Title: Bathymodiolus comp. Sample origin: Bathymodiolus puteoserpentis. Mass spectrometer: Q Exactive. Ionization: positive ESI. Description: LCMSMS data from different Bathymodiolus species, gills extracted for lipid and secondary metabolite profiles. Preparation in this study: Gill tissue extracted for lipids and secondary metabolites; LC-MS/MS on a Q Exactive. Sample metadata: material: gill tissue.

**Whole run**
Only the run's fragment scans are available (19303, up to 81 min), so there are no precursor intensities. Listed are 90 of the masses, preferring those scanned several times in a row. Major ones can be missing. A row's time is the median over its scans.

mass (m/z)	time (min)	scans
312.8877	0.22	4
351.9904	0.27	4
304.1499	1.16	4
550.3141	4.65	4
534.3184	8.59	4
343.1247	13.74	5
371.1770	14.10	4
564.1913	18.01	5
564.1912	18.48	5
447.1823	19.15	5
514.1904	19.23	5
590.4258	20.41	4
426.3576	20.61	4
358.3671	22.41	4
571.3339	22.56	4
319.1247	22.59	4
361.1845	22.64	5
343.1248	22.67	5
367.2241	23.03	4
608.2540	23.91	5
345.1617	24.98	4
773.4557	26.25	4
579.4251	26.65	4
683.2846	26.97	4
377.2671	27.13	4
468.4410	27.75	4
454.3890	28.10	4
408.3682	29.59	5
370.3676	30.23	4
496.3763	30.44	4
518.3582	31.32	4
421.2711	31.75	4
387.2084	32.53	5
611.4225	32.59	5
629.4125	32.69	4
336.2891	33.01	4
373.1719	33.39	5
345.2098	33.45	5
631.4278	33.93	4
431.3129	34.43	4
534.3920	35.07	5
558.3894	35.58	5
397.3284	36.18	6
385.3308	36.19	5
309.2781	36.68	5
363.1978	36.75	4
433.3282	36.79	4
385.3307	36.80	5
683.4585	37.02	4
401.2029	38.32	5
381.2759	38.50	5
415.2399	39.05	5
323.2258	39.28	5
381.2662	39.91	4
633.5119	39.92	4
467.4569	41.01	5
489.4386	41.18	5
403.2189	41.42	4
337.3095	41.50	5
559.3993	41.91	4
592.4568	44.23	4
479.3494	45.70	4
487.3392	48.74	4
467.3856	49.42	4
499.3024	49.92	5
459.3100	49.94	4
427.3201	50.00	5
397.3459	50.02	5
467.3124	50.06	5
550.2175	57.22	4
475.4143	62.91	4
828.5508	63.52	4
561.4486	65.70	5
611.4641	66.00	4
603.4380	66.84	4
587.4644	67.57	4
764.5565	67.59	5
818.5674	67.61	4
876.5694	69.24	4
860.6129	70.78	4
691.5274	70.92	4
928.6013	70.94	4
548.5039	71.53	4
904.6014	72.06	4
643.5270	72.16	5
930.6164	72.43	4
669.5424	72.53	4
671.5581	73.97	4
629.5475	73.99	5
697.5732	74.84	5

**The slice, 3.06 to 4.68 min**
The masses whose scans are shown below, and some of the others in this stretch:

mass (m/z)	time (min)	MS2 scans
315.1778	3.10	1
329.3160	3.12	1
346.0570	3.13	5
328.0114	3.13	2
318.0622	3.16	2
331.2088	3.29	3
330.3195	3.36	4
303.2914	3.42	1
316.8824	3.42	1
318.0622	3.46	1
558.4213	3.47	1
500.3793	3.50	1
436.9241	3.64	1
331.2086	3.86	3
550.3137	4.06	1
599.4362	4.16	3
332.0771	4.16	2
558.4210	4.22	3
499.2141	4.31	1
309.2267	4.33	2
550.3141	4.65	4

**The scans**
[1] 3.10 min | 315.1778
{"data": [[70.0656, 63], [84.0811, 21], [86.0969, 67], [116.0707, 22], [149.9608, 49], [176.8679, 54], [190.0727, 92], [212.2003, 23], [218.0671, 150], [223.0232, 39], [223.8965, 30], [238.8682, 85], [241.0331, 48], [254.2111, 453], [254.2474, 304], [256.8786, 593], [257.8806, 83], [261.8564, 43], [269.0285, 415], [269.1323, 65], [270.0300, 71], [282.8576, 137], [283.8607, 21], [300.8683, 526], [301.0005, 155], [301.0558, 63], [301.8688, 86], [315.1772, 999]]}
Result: Fragments with one fitting formula: 86.0969 C5H12N+, 70.0656 C4H8N+.

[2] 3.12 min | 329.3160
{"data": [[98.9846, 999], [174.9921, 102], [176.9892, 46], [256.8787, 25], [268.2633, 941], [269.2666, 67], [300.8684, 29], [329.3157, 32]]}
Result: Tentative composition C19H41N2O2+. This scan alone may not settle the call. Much of the strong signal is not assigned to this ion.

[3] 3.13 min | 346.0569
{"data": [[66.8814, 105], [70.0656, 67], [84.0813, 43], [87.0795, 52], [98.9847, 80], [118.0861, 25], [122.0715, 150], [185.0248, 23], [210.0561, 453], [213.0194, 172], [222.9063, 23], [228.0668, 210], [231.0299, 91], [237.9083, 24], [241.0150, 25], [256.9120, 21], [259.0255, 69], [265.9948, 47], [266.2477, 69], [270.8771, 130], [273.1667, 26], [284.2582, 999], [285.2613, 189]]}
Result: Fragments with one fitting formula: 122.0715 C6H8N3+, 70.0656 C4H8N+.

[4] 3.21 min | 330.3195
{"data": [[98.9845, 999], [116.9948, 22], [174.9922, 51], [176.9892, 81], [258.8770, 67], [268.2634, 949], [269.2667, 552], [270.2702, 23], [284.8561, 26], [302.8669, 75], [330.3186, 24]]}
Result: Tentative composition C19H41N2O2+. The selected precursor is its M+1 isotope peak.

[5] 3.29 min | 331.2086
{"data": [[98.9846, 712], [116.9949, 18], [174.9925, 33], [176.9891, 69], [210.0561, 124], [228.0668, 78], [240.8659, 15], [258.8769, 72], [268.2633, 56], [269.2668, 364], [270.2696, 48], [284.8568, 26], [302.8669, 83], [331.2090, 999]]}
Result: Composition C15H32NaO6+; not identified further. Another ion of the same compound would help confirm this.

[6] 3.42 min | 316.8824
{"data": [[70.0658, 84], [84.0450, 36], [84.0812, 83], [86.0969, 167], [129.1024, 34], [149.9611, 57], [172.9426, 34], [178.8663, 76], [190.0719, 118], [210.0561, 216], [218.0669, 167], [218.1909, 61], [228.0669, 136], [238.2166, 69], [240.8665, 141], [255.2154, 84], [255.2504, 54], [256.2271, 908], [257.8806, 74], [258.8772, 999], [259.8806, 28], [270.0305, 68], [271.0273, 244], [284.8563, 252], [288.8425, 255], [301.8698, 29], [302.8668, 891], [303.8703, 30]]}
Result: Likely inorganic or metal-containing ion. Confidence 0.80.

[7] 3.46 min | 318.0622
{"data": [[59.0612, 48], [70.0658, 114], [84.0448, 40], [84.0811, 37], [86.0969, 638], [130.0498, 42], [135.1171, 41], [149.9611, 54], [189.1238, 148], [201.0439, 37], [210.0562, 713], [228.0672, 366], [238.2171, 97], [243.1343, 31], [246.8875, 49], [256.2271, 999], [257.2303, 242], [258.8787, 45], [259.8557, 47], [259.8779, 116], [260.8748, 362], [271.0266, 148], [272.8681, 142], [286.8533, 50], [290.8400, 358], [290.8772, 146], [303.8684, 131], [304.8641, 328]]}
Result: Fragments with one fitting formula: 86.0969 C5H12N+, 70.0658 C4H8N+.

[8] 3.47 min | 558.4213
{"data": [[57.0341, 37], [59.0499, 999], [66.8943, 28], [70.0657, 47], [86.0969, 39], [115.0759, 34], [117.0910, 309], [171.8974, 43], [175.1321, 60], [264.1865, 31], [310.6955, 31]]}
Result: [M+NH4]+ of C27H56O10: PPG (9), CC(O)COC(C)COC(C)COC(C)COC(C)COC(C)COC(C)COC(C)COC(C)CO, or an isomer much like it. Confidence 0.93.
Chance of each structure for C27H56O10 [M+NH4]+: PPG (9), CC(O)COC(C)COC(C)COC(C)COC(C)COC(C)COC(C)COC(C)COC(C)CO, p=48%; something else, p=52%
Peak assignments: 117.0910 C6H13O2+; 59.0499 C3H7O+

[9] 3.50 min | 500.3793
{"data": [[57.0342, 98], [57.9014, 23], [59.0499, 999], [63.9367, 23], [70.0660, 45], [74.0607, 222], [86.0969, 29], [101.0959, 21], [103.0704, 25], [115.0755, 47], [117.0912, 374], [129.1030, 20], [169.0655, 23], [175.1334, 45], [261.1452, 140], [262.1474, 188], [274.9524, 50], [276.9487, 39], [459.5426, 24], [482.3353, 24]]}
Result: Composition C24H54NO9+; not identified further. Confidence 0.95.
Peak assignments: 175.1334 C9H19O3+; 117.0912 C6H13O2+; 115.0755 C6H11O2+; 59.0499 C3H7O+; 57.0342 C3H5O+

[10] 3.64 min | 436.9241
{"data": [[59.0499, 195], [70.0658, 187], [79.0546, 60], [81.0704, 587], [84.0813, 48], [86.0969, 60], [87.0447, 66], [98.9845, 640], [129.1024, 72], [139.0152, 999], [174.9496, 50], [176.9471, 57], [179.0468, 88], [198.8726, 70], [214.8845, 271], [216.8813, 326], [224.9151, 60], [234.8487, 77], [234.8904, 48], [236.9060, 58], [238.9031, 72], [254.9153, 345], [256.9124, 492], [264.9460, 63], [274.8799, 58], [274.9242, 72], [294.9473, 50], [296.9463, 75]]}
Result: Likely inorganic or metal-containing ion. Confidence 0.80.

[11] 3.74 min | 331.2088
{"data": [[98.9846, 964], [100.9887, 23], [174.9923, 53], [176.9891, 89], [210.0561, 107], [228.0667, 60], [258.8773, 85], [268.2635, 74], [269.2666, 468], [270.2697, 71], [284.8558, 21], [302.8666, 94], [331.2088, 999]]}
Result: C15H32NaO6+; most likely C15H32O6 as [M+Na]+. No structure assigned. Another ion of the same compound would help confirm this. Confidence 0.93.

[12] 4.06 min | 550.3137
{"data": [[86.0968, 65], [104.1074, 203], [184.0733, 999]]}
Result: Composition C26H49NO9P+; not identified further. Confidence 0.93. Class: Glycerophospholipids.
Peak assignments: 184.0733 C5H15NO4P+; 104.1074 C5H14NO+; 86.0968 C5H12N+

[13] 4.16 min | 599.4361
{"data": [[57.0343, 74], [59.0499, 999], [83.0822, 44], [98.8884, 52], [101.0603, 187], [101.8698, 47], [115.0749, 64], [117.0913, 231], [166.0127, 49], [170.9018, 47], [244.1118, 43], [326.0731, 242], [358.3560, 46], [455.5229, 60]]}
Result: Tentatively CC(O)COC(C)COC(C)COC(C)COC(C)COCC(C)OCC(C)OCC(C)OCC(C)OCC(C)O or a related isomer (C30H62O11, [M+H]+). Confidence 0.52.
Peak assignments: 117.0913 C6H13O2+; 115.0749 C6H11O2+; 101.0603 C5H9O2+; 59.0499 C3H7O+; 57.0343 C3H5O+

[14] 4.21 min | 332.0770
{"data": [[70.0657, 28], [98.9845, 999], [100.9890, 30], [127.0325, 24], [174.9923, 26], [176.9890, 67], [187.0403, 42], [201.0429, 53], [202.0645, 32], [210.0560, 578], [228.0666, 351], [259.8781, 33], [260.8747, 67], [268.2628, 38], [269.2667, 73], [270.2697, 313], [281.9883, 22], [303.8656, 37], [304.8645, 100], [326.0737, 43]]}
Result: Formula candidates: C11H19NNaO7S+, score 0.28.

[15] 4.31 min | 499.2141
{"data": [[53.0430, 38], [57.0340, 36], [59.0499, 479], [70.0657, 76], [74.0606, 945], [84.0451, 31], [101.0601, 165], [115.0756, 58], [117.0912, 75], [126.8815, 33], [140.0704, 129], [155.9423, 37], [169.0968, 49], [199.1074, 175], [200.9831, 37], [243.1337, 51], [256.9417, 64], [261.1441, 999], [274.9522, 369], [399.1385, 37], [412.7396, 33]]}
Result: Fragments with one fitting formula: 117.0912 C6H13O2+, 115.0756 C6H11O2+, 101.0601 C5H9O2+, 74.0606 C3H8NO+, 70.0657 C4H8N+.

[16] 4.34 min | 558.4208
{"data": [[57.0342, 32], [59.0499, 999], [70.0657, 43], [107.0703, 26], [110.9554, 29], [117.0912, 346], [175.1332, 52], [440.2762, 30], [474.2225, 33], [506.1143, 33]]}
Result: [M+NH4]+ of C27H56O10: PPG (9), CC(O)COC(C)COC(C)COC(C)COC(C)COC(C)COC(C)COC(C)COC(C)CO, or an isomer much like it. Confidence 0.93. Class: Organooxygen compounds.
Chance of each structure for C27H56O10 [M+NH4]+: PPG (9), CC(O)COC(C)COC(C)COC(C)COC(C)COC(C)COC(C)COC(C)COC(C)CO, p=48%; something else, p=52%
Peak assignments: 175.1332 C9H19O3+; 117.0912 C6H13O2+; 59.0499 C3H7O+

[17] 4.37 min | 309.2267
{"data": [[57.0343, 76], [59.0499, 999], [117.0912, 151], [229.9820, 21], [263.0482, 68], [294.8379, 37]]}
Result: C15H33O6+; most likely C15H32O6 as [M+H]+. No structure assigned. Confidence 0.99. Class: Organooxygen compounds.
Chance of each structure for C15H32O6 [M+H]+: PPG (5), CC(O)COC(C)COC(C)COC(C)COC(C)CO, p=28%; CC(O)COCC(C)OC(C)COCC(C)OC(C)CO, p=8%; CC(O)COC(C)COCC(C)OCC(C)OCC(C)O, p=4%; OCCCOCCCOCCCOCCCOCCCO, p=3%; something else, p=57%
Peak assignments: 117.0912 C6H13O2+; 59.0499 C3H7O+; 57.0343 C3H5O+

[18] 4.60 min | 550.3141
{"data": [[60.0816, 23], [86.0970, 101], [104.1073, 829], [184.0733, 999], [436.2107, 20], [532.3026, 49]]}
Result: Composition C26H49NO9P+; not identified further. Confidence 0.93.
Peak assignments: 184.0733 C5H15NO4P+; 104.1073 C5H14NO+; 86.0970 C5H12N+

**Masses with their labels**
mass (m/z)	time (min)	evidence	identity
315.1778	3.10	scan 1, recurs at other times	unknown (perhaps background, or a peak's tail)
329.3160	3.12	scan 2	tentatively C19H41N2O2+ (the spectrum may be mixed)
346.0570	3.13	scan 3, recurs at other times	unknown (perhaps background, or a peak's tail)
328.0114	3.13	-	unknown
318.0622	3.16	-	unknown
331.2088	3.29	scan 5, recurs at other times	probably C15H32NaO6+ (perhaps background, or a peak's tail)
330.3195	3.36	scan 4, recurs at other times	perhaps an isotope peak of C19H41N2O2+ (perhaps background, or a peak's tail)
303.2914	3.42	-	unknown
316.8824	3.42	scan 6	probably an inorganic or metal-containing ion
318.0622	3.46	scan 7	unknown
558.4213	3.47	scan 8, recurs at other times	PPG (9) or an isomer, C27H56O10 [M+NH4]+, usually a lab contaminant (perhaps background, or a peak's tail)
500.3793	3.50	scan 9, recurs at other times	C24H54NO9+ (perhaps background, or a peak's tail)
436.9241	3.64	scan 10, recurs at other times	probably an inorganic or metal-containing ion (perhaps background, or a peak's tail)
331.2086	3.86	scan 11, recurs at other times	probably C15H32O6 [M+Na]+ (perhaps background, or a peak's tail)
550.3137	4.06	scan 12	C26H49NO9P+
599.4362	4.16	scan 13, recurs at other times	tentatively CC(O)COC(C)COC(C)COC(C)COC(C)COCC(C)OCC(C)OCC(C)OCC(C)OCC(C)O or an isomer, C30H62O11 [M+H]+, usually a lab contaminant (perhaps background, or a peak's tail)
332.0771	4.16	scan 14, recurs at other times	unknown (perhaps background, or a peak's tail)
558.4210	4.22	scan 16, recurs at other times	PPG (9) or an isomer, C27H56O10 [M+NH4]+, usually a lab contaminant (perhaps background, or a peak's tail)
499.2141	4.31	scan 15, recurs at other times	unknown (perhaps background, or a peak's tail)
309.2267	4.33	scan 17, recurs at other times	probably C15H32O6 [M+H]+ (perhaps background, or a peak's tail)
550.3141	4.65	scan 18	C26H49NO9P+